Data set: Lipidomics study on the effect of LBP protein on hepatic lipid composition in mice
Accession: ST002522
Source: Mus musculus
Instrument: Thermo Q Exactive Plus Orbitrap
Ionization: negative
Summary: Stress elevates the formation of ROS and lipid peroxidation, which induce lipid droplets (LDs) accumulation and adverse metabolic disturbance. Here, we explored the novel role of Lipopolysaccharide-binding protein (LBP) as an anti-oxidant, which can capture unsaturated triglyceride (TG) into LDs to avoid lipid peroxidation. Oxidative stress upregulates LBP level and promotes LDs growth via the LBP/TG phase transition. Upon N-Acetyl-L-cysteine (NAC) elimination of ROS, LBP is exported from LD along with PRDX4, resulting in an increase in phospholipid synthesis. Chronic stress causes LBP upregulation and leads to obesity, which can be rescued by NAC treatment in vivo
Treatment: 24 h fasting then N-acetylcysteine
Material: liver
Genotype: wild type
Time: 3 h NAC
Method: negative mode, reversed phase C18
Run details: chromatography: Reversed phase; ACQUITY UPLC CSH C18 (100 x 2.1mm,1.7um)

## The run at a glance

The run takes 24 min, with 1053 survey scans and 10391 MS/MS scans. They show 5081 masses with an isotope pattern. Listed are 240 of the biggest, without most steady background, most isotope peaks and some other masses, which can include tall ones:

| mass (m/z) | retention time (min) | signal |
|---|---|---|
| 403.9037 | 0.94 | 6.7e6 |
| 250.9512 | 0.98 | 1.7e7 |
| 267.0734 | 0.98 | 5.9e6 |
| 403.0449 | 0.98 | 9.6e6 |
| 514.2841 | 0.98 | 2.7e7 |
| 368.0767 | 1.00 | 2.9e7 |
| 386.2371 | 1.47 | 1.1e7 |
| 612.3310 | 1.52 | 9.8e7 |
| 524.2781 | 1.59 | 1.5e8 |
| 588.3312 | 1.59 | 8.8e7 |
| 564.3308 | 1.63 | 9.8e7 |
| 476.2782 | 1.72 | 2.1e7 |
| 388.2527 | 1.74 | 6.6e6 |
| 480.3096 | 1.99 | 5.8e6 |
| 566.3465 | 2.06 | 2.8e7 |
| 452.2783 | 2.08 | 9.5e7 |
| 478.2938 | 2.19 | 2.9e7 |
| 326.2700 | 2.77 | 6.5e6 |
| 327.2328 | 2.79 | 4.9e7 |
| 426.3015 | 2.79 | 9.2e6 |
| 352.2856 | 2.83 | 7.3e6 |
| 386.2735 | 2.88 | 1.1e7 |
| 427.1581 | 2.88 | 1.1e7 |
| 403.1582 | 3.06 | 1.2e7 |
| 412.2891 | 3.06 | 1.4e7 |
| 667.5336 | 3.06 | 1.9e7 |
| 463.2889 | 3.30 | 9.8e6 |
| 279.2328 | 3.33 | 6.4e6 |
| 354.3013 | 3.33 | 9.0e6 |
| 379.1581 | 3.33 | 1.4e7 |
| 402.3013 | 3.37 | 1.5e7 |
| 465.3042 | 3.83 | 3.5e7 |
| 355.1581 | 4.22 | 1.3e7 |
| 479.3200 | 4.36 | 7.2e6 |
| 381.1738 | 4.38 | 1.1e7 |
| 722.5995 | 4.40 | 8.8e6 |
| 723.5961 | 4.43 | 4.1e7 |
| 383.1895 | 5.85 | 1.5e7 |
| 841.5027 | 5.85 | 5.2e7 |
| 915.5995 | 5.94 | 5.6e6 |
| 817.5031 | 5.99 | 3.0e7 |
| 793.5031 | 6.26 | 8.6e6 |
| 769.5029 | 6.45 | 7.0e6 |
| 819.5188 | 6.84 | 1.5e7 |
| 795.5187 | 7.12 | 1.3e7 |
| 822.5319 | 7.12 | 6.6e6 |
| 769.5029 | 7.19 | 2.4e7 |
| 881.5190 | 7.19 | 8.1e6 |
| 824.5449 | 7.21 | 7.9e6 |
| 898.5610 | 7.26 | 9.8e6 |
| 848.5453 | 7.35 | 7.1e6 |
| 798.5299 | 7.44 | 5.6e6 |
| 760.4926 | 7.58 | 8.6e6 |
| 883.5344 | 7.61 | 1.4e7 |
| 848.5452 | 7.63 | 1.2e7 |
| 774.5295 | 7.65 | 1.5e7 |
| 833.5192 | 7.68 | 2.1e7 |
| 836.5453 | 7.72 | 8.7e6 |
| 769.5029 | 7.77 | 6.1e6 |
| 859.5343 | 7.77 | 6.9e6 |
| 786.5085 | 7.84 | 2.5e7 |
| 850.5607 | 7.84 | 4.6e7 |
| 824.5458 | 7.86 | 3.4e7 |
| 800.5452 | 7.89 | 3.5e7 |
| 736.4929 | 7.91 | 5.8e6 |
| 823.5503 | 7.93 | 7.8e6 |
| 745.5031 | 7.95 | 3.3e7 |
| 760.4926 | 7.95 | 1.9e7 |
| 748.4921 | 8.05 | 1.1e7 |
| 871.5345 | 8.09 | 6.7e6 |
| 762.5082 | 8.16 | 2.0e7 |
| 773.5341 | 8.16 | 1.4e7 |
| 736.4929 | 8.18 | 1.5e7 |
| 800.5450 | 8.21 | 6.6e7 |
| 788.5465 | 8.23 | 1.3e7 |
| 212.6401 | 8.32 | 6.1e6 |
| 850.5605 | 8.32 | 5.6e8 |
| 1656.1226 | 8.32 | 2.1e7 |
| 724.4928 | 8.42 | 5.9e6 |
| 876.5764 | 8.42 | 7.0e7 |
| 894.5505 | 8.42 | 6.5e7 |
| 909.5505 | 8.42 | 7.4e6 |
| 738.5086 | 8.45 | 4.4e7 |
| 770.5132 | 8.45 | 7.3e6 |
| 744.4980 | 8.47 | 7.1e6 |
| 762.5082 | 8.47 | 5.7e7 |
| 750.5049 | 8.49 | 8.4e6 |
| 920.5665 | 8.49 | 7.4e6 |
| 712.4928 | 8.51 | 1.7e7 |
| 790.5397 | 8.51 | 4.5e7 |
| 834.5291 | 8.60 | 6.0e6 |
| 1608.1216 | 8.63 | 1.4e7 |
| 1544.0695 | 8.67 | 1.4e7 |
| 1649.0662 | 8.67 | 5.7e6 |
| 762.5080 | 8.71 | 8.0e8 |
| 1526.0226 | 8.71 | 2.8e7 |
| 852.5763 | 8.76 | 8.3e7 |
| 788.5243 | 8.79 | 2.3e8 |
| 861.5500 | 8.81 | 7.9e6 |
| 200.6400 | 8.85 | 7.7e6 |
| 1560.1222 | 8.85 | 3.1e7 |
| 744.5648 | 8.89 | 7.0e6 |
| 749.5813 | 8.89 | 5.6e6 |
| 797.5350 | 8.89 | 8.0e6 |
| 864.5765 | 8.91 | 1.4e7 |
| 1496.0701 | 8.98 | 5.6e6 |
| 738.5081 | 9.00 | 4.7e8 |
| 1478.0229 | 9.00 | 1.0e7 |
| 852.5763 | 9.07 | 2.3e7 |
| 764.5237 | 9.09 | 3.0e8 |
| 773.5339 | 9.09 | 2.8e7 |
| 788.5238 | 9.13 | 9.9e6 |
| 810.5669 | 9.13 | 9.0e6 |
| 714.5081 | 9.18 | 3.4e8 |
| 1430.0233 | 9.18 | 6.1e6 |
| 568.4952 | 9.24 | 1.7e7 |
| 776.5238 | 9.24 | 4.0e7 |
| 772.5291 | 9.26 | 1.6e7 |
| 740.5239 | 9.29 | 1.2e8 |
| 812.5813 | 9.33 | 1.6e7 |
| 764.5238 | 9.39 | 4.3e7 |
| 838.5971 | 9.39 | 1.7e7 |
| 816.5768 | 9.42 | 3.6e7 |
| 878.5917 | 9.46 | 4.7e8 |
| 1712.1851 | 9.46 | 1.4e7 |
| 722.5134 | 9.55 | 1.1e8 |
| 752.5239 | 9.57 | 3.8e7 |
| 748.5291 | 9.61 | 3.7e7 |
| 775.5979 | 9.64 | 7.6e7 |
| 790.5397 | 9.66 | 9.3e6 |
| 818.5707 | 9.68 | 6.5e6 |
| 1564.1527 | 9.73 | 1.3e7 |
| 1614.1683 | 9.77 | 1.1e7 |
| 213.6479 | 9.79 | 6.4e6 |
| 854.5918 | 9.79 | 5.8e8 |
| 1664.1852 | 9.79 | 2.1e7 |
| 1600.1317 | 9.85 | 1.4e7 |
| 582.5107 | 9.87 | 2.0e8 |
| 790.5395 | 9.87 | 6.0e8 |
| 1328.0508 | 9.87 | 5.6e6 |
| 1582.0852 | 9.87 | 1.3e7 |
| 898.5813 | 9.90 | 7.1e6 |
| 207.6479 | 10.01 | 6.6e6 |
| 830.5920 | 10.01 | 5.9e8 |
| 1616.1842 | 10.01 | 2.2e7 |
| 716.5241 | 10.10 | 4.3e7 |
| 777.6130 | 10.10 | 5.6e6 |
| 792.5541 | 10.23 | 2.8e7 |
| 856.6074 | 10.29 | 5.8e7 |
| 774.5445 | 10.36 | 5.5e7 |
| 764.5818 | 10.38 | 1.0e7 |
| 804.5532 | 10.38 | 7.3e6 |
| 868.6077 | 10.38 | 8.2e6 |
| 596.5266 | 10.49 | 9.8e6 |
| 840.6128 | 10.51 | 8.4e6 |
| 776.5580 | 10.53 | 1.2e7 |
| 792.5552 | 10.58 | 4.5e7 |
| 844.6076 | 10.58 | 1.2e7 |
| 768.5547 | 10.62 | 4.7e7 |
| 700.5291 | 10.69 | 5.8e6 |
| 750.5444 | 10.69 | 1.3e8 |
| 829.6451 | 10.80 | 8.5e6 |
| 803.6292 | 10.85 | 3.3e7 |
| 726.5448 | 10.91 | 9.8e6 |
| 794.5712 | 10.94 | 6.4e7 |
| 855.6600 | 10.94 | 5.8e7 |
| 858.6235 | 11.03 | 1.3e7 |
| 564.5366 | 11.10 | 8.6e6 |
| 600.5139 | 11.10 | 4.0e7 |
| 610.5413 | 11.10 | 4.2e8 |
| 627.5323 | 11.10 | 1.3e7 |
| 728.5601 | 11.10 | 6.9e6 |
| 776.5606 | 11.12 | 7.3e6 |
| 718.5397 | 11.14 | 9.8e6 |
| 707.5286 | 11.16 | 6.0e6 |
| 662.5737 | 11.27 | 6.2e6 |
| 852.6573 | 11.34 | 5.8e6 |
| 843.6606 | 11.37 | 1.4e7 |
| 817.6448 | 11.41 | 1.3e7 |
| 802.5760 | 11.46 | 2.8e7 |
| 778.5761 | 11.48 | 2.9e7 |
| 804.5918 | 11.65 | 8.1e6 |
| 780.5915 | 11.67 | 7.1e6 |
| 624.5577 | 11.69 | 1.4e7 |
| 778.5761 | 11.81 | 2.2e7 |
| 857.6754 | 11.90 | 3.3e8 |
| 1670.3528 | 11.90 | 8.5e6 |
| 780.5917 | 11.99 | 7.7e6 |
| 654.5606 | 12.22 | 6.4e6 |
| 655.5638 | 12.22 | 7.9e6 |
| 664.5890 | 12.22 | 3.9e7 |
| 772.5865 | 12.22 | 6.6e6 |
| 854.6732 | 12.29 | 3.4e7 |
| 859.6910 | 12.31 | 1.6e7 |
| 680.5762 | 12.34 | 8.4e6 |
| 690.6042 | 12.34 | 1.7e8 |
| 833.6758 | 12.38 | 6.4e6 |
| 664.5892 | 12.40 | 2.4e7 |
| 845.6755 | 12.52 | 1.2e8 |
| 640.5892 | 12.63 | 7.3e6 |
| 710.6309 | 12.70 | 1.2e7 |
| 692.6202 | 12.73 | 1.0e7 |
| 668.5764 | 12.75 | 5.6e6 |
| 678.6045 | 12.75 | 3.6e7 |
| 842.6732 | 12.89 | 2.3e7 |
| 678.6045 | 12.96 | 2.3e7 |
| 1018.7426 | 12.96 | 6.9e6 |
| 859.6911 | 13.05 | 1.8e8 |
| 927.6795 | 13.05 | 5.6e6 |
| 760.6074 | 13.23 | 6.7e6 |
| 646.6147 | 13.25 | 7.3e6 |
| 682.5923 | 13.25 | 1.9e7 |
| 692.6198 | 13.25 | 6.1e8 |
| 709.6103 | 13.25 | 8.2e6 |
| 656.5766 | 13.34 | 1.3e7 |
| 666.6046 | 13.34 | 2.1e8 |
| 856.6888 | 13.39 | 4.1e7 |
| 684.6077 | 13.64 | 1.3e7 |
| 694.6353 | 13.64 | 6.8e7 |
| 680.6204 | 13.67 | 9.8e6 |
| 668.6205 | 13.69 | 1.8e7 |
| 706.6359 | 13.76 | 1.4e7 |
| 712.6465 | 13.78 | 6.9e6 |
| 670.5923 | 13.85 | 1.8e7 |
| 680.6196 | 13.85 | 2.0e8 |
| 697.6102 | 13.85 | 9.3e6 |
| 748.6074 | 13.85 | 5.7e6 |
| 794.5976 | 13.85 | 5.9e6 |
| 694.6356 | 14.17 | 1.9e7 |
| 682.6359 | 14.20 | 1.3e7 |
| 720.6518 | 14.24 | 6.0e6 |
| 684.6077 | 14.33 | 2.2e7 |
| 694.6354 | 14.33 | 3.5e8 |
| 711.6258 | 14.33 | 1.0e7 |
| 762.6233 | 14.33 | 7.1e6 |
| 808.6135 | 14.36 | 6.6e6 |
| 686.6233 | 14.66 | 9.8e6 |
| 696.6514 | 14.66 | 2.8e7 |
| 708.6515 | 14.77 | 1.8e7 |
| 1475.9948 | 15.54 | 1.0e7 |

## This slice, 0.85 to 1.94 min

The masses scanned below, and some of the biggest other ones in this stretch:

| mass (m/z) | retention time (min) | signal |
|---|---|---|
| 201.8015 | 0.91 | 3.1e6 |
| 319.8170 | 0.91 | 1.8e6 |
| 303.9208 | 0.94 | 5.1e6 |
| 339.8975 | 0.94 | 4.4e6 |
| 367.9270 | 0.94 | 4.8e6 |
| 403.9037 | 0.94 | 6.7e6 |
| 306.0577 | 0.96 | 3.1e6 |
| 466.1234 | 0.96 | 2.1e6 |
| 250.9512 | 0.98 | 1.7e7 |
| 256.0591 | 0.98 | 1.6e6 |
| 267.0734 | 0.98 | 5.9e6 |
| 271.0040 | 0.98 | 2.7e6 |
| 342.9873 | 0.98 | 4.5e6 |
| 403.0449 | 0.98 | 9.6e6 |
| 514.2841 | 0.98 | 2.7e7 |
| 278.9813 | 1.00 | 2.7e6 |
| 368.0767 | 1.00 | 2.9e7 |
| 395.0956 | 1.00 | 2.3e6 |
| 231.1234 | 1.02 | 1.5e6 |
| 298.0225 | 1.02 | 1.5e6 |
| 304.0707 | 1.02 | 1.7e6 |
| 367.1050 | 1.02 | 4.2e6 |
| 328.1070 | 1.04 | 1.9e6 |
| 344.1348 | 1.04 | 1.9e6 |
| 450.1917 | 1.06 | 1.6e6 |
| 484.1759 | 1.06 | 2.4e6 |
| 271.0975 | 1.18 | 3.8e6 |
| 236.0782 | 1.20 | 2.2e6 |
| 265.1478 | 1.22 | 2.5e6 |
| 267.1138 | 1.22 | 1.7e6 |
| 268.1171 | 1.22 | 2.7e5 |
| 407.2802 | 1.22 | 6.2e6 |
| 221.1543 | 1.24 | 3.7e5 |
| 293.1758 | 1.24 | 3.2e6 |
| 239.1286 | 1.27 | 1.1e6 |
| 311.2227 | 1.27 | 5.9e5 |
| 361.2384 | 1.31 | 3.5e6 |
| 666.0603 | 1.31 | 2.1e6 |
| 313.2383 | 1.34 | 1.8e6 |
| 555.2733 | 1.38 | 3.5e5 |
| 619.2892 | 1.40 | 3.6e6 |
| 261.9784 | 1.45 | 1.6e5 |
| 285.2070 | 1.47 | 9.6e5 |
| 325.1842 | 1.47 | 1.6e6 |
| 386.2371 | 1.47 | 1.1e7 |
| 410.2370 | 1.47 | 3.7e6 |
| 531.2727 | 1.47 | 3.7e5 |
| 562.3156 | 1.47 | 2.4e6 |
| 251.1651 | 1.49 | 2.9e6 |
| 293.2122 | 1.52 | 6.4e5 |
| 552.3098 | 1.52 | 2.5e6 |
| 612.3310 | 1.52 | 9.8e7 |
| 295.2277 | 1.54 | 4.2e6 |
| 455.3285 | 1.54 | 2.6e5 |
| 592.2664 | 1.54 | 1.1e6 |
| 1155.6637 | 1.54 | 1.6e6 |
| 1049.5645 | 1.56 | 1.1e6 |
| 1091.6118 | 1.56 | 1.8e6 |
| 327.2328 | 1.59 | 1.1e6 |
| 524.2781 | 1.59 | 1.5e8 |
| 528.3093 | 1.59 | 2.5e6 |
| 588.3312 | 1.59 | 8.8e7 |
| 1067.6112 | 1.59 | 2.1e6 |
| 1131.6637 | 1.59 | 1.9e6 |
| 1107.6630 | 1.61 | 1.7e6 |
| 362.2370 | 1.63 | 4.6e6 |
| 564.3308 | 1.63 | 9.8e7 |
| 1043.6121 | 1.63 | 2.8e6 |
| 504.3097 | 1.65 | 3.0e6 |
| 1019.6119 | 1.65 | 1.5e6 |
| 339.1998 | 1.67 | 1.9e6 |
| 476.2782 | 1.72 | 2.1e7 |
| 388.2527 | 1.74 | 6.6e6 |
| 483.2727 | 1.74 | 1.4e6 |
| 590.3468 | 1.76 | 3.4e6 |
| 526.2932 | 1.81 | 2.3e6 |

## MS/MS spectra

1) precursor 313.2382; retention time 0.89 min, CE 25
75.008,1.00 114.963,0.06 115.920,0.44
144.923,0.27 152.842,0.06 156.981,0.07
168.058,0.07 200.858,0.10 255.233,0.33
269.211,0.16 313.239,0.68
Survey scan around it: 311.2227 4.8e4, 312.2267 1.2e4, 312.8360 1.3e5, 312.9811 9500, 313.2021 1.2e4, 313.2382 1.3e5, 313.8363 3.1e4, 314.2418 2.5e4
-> Likely formula C18H34O4 ([M-H]-, ion C18H33O4-). The spectrum may be mixed.

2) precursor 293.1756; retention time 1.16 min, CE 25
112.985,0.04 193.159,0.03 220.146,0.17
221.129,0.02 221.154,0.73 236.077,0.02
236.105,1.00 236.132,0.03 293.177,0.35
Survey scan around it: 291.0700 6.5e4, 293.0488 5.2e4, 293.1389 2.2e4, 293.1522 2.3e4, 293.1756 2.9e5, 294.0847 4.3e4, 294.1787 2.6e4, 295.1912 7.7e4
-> Composition C17H25O4-; not identified further. Confidence 1.00.
Assigned peaks: 293.177 precursor | 236.105 C13H16O4-• | 221.154 C14H21O2- (C3H4O2 lost) | 220.146 C14H20O2-•

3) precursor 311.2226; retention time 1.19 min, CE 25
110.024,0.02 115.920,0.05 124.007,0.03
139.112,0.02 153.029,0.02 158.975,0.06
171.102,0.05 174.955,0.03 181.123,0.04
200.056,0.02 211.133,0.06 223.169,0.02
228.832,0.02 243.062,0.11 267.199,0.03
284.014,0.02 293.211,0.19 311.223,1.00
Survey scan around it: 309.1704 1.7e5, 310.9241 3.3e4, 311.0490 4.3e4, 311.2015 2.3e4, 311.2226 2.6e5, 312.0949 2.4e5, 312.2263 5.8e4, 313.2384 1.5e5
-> Likely formula C18H32O4 ([M-H]-, ion C18H31O4-).

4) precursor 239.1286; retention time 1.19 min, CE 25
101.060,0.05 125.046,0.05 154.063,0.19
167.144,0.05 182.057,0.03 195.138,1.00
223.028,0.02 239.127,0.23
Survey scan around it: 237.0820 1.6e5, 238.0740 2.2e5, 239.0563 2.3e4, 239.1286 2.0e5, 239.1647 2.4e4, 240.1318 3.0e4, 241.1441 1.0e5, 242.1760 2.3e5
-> Likely formula C13H20O4 ([M-H]-, ion C13H19O4-). Confidence 0.98.
Assigned peaks: 239.127 precursor | 195.138 C12H19O2- (CO2 lost) | 167.144 C11H19O- (C2O3 lost) | 154.063 C8H10O3-• | 101.060 C5H9O2- (C8H10O2 lost)
Structure candidates for C13H20O4 [M-H]-, most likely first: CC(C)CC(=O)C1=C(O)C(CC(C)C)OC1=O: 7% | CC(C)(C)C(=O)C1(O)OC(=O)C=C1C(C)(C)C (in silico): 7% | none of these: 86%

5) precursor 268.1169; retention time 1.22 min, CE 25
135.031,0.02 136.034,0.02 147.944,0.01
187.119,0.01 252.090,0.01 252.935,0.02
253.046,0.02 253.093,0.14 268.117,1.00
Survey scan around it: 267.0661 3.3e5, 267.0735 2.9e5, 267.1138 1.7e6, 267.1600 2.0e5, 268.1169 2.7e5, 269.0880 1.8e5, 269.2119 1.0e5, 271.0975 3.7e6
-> Ranked ion formulas (unconfirmed): C17H18NS-, score 0.24. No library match.

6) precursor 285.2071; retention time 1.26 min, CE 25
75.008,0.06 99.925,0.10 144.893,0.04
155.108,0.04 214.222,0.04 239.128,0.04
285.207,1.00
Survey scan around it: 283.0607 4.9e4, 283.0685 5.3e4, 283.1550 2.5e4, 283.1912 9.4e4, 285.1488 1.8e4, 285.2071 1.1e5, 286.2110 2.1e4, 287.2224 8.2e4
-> Likely formula C16H30O4 ([M-H]-, ion C16H29O4-).

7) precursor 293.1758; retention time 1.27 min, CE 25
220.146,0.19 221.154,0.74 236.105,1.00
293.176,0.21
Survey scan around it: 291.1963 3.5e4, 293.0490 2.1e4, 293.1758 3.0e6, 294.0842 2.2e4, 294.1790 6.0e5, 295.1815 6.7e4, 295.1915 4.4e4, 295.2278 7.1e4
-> Likely formula C17H26O4 ([M-H]-, ion C17H25O4-). Confidence 0.99.
Assigned peaks: 293.176 precursor | 236.105 C13H16O4-• | 221.154 C14H21O2- (C3H4O2 lost) | 220.146 C14H20O2-•
Structure candidates for C17H26O4 [M-H]-, most likely first: CC(C)(C)C1=CC(O)(CCC(=O)O)C=C(C(C)(C)C)C1=O: 37% | CCOC(=O)C1=CC(O)(C(C)(C)C)C(=O)C(C(C)(C)C)=C1: 4% | (3,5-ditert-butyl-4-hydroxyphenyl) 3-hydroxypropanoate, CC(C)(C)c1cc(OC(=O)CCO)cc(C(C)(C)C)c1O: 4% | none of these: 55%

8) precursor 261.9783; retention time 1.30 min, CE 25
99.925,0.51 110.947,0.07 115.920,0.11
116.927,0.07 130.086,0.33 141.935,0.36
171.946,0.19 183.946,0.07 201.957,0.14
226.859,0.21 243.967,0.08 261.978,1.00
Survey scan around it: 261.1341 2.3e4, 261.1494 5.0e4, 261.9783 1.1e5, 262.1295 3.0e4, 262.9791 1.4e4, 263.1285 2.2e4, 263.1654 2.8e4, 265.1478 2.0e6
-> Reads as inorganic or metal-containing ion. Confidence 0.65.

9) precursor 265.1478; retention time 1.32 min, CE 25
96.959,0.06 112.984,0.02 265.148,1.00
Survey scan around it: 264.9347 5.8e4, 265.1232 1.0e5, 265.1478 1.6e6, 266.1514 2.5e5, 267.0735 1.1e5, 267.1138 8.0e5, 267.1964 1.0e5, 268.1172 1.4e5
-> Tentative composition C12H25O4S-. A better scan would help confirm this.

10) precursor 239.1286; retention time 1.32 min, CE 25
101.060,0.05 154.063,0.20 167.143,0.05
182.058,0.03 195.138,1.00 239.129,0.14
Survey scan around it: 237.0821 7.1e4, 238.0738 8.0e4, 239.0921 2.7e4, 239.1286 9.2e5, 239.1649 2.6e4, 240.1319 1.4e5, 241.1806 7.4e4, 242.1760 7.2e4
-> Likely formula C13H20O4 ([M-H]-, ion C13H19O4-). Confidence 0.99.
Assigned peaks: 239.129 precursor | 195.138 C12H19O2- (CO2 lost) | 167.143 C11H19O- (C2O3 lost) | 154.063 C8H10O3-•
Structure candidates for C13H20O4 [M-H]-, most likely first: CC(C)CC(=O)C1=C(O)C(CC(C)C)OC1=O: 7% | CC(C)(C)C(=O)C1(O)OC(=O)C=C1C(C)(C)C (in silico): 7% | none of these: 86%

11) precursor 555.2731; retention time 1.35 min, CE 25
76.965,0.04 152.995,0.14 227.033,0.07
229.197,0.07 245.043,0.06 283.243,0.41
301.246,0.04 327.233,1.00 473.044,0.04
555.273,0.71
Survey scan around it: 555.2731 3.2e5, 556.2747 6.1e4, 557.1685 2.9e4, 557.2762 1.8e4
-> Fragments are those of a lysophosphatidylglycerol. Mass fits LPG 22:6, C28H45O9P, as [M-H]-.
Assigned peaks: 555.273 precursor | 327.233 C22H31O2- | 283.243 C21H31- | 245.043 C6H14O8P- | 229.197 C17H25- | 227.033 C6H12O7P- | 152.995 C3H6O5P-

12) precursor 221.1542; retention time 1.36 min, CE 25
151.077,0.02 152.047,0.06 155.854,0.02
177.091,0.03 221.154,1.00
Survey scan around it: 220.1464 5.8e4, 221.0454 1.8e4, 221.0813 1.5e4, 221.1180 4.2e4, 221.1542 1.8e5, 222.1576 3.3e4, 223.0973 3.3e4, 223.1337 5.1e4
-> Composition C14H21O2-; not identified further. May be an in-source fragment.

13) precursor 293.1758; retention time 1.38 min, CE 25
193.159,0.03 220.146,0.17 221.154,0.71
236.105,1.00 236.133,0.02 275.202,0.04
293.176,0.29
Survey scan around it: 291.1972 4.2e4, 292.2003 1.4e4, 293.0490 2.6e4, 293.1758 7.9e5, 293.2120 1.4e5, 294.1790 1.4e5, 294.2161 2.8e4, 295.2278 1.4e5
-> Composition C17H25O4-; not identified further. Confidence 1.00.
Assigned peaks: 293.176 precursor | 236.105 C13H16O4-• | 221.154 C14H21O2- (C3H4O2 lost) | 220.146 C14H20O2-•

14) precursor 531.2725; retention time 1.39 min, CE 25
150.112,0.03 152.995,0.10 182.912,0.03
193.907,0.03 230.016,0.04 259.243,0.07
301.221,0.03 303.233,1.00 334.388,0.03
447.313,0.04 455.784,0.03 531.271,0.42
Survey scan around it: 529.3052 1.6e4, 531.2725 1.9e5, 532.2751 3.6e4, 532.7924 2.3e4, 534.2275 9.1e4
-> Tentatively the lipid LPG 20:4 (C26H45O9P, [M-H]-). Confidence 0.54.
Assigned peaks: 531.271 precursor | 303.233 C20H31O2- | 259.243 C19H31- | 152.995 C3H6O5P-

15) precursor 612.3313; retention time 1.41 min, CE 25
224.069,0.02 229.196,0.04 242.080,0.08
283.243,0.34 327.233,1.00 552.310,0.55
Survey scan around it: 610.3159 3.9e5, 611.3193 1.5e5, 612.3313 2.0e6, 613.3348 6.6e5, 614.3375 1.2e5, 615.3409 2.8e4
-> Fragments are those of a lysophosphatidylcholine. Mass fits LPC 22:6, C30H50NO7P, as [M+HCOO]-. The chain is known only by its carbons and double bonds.
Assigned peaks: 552.310 C29H47NO7P- (C2H4O2 lost) | 327.233 C22H31O2- | 283.243 C21H31- | 242.080 C7H17NO6P- | 229.196 C17H25-

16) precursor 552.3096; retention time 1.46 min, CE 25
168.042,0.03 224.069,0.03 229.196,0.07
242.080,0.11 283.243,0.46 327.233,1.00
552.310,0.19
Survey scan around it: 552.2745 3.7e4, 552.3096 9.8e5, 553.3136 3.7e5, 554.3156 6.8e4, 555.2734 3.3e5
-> Appears at about the same time as scan 15, which has this ion among its fragments, so it may be a piece broken off in the ion source. Going by this scan only: Composition C29H47NO7P-; not identified further. Confidence 0.97. Class: Glycerophospholipids.
Assigned peaks: 552.310 precursor | 327.233 C22H31O2- | 283.243 C21H31- | 242.080 C7H17NO6P- | 229.196 C17H25-

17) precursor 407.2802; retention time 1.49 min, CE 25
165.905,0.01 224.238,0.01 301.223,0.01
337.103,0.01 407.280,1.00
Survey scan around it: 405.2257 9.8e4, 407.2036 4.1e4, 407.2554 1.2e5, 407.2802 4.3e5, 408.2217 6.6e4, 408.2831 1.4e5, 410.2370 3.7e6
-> Tentative composition C24H39O5-.

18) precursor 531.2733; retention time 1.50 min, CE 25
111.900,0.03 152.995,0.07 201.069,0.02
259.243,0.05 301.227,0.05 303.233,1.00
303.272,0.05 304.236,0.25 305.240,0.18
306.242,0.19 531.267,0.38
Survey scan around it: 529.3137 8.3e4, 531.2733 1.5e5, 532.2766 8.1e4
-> Tentatively the lipid LPG 20:4 (C26H45O9P, [M-H]-). Confidence 0.56.
Assigned peaks: 531.267 precursor | 303.233 C20H31O2- | 259.243 C19H31- | 152.995 C3H6O5P-

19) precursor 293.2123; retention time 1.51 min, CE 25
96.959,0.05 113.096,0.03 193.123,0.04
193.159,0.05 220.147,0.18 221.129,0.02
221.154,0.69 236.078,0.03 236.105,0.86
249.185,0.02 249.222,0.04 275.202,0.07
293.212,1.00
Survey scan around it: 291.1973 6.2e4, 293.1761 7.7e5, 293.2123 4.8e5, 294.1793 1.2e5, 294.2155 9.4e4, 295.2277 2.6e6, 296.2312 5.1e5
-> Likely formula C18H30O3 ([M-H]-, ion C18H29O3-). Confidence 0.97. The spectrum may be mixed.
Assigned peaks: 293.212 precursor | 275.202 C18H27O2- (H2O lost) | 249.222 C17H29O- (CO2 lost) | 221.154 C14H21O2- (C4H8O lost) | 220.147 C14H20O2-• | 193.159 C13H21O- (C5H8O2 lost) | 193.123 C12H17O2- (C6H12O lost)

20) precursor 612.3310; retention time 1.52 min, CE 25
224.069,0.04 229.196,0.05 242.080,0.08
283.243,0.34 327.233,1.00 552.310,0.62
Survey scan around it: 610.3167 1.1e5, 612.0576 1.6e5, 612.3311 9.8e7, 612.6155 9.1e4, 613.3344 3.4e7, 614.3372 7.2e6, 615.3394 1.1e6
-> Composition C31H51NO9P-; not identified further. Confidence 0.99. Class: Glycerophospholipids.
Assigned peaks: 552.310 C29H47NO7P- (C2H4O2 lost) | 327.233 C22H31O2- | 283.243 C21H31- | 242.080 C7H17NO6P- | 229.196 C17H25-

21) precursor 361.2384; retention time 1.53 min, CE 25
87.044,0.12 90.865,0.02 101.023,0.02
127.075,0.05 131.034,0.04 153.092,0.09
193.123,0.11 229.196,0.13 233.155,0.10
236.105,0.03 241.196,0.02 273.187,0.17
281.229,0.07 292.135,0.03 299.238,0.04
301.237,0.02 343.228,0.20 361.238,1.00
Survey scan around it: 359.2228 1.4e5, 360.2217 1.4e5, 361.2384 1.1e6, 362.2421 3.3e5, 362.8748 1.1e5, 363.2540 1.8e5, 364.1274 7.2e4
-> Tentatively the lipid FA 22:5;O2 (C22H34O4, [M-H]-). Confidence 0.60.
Assigned peaks: 361.238 precursor | 343.228 C22H31O3- (H2O lost) | 299.238 C21H31O- (CH2O3 lost) | 273.187 C18H25O2- (C4H8O2 lost) | 241.196 C18H25- (C4H8O4 lost) | 236.105 C13H16O4-• | 233.155 C15H21O2- (C7H12O2 lost) | 229.196 C17H25- (C5H8O4 lost) | 193.123 C12H17O2- (C10H16O2 lost) | 153.092 C9H13O2- | 131.034 C5H7O4- | 87.044 C4H7O2-

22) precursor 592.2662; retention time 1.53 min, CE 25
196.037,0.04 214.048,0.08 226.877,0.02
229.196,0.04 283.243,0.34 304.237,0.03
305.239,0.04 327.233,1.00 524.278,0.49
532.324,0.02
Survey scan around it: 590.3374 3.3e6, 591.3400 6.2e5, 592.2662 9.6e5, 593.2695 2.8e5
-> Tentatively the lipid LPE 22:6 (C27H44NO7P, [M-H+HCOONa]-). Another ion of the same compound would help confirm this. Confidence 0.53.
Assigned peaks: 524.278 C27H43NO7P- (CHNaO2 lost) | 327.233 C22H31O2- | 283.243 C21H31- | 229.196 C17H25-

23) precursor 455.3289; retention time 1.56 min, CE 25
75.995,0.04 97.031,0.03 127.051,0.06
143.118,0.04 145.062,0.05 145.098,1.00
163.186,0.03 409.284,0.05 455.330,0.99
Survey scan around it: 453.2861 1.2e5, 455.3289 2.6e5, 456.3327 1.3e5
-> No formula scored well. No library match.

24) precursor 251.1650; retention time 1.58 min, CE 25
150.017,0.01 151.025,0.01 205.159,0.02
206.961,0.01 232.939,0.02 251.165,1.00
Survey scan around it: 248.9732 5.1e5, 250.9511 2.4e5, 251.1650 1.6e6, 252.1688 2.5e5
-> Composition C15H23O3-; not identified further. A better scan would help confirm this.

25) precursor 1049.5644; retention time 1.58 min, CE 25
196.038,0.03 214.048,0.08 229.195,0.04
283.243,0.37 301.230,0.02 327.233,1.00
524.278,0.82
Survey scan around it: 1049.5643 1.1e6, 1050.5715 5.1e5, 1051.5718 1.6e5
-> Elutes with scan 22, and the two masses fit one molecule, C27H44NO7P, as [M-H+HCOONa]- there and [2M-H]- here. So this ion is probably C54H87N2O14P2-.
Assigned peaks: 229.195 C17H25- | 214.048 C5H13NO6P-

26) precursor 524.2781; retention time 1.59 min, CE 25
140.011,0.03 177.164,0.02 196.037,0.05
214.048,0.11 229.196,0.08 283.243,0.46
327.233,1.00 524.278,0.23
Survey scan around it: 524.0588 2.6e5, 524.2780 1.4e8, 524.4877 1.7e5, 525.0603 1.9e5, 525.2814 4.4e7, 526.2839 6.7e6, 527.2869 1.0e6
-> Appears at about the same time as scan 22, and together they fit one molecule, C27H44NO7P, as [M-H+HCOONa]- there and [M-H]- here. lysophosphatidylethanolamine; LPE 22:6; C27H44NO7P; [M-H]-.
Assigned peaks: 524.278 precursor | 327.233 C22H31O2- (C5H12NO5P lost) | 283.243 C21H31- | 229.196 C17H25- | 214.048 C5H13NO6P- | 196.037 C5H11NO5P-

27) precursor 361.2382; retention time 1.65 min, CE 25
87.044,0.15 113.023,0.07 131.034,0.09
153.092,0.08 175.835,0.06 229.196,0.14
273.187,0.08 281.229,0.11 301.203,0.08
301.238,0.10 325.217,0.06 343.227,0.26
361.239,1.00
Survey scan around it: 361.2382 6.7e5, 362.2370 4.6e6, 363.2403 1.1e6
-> Tentatively the lipid FA 22:5;O2 (C22H34O4, [M-H]-). Confidence 0.60.
Assigned peaks: 361.239 precursor | 343.227 C22H31O3- (H2O lost) | 325.217 C22H29O2- (2 H2O lost) | 229.196 C17H25- (C5H8O4 lost) | 153.092 C9H13O2- | 131.034 C5H7O4- | 113.023 C5H5O3-

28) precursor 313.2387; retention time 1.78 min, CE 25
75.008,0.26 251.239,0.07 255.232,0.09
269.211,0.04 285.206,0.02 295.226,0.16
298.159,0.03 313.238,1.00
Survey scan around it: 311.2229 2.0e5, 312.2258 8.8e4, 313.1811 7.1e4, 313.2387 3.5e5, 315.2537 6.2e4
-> Likely formula C18H34O4 ([M-H]-, ion C18H33O4-).

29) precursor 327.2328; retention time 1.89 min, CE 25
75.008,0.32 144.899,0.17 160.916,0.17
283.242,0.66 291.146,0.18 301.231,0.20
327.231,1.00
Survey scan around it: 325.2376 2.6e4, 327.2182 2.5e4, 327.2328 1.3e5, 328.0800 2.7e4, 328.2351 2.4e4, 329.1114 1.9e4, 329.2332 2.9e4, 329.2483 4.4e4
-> This mass peaks at the same time as that of scan 26, whose fragments include this mass, so it may be a piece formed before the scan. Going by this scan only: Tentative composition C22H31O2-. May be an in-source fragment.

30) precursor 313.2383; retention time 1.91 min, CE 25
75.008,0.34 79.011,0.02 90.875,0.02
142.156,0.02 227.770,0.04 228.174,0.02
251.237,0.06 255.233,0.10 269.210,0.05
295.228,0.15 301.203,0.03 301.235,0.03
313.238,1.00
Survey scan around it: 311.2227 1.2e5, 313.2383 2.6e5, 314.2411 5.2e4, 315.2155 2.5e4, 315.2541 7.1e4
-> Likely formula C18H34O4 ([M-H]-, ion C18H33O4-).

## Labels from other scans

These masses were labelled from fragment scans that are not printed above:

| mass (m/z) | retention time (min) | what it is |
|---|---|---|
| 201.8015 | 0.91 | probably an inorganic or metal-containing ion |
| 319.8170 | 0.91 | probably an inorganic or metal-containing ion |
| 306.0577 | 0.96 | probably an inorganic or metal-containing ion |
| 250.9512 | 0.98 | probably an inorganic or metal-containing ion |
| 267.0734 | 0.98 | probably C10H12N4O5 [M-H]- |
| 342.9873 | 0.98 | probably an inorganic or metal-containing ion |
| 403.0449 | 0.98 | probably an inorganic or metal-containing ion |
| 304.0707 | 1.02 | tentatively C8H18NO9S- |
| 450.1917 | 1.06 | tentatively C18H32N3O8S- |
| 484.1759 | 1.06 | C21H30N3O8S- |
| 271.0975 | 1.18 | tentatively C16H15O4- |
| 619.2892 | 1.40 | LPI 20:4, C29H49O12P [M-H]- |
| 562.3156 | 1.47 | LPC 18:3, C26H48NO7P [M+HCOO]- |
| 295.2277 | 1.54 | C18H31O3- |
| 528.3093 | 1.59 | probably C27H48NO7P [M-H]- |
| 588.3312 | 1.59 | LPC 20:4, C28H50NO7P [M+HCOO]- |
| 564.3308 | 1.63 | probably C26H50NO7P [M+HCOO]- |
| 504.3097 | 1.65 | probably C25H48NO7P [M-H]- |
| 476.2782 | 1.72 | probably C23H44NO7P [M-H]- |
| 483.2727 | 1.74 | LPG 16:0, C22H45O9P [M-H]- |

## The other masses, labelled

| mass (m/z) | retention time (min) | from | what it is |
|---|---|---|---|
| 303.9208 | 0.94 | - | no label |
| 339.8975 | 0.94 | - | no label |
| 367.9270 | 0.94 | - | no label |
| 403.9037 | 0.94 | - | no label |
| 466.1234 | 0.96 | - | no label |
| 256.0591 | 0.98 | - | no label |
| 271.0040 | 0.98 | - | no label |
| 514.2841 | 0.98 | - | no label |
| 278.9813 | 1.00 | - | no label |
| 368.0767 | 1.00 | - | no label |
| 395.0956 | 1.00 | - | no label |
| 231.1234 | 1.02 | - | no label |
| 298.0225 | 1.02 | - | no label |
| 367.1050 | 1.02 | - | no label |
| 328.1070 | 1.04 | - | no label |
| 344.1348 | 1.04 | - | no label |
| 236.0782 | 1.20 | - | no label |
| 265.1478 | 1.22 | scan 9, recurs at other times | tentatively C12H25O4S- (perhaps background, or a peak's tail) |
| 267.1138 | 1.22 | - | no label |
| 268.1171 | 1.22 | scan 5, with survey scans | probably an isotope peak of 267.1138 |
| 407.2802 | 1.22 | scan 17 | tentatively C24H39O5- |
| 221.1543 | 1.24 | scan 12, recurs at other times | probably C14H21O2- (perhaps background, or a peak's tail) |
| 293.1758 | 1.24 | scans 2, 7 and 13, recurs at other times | probably C17H26O4 [M-H]- (perhaps background, or a peak's tail) |
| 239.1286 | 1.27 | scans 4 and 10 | probably C13H20O4 [M-H]- |
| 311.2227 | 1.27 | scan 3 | probably C18H32O4 [M-H]- |
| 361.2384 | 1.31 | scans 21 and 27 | tentatively FA 22:5;O2, C22H34O4 [M-H]- |
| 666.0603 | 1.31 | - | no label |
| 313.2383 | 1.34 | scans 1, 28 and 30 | probably C18H34O4 [M-H]- (the spectrum may be mixed) |
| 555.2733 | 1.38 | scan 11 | LPG 22:6, C28H45O9P [M-H]- |
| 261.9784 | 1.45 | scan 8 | probably an inorganic or metal-containing ion |
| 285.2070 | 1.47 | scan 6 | probably C16H30O4 [M-H]- |
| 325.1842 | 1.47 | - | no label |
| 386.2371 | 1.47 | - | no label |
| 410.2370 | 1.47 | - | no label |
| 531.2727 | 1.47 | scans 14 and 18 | tentatively LPG 20:4, C26H45O9P [M-H]- |
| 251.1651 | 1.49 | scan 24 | probably C15H23O3- |
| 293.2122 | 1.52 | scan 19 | probably C18H30O3 [M-H]- (the spectrum may be mixed) |
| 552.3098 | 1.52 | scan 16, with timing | C29H47NO7P-, probably an in-source fragment of the molecule that gives 612.3310 (LPC 22:6) |
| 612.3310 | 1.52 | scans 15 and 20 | LPC 22:6, C30H50NO7P [M+HCOO]- |
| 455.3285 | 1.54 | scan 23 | no label |
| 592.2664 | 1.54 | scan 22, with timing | probably [M-H+HCOONa]- of the molecule that gives 524.2781 (LPE 22:6) |
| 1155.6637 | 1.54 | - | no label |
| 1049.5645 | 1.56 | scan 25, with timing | probably [2M-H]- of the molecule that gives 524.2781 (LPE 22:6) |
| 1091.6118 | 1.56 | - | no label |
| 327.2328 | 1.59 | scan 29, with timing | C22H31O2-, probably an in-source fragment of the molecule that gives 524.2781 (LPE 22:6) |
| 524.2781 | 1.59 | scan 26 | LPE 22:6, C27H44NO7P [M-H]- |
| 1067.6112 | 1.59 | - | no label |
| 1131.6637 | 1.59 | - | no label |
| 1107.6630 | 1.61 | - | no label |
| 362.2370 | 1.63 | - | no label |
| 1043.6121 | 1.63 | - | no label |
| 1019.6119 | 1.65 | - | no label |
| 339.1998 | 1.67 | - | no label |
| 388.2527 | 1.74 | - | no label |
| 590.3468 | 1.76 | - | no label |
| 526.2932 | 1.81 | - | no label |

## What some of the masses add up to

- At 1.52 min, 2 masses probably come from one molecule, LPC 22:6 (C30H50NO7P): 612.3310 [M+HCOO]- and 552.3098 fragment.
- At 1.59 min, 4 masses probably come from one molecule, LPE 22:6 (C27H44NO7P): 524.2781 [M-H]-, 592.2664 [M-H+HCOONa]-, 1049.5645 [2M-H]- and 327.2328 fragment.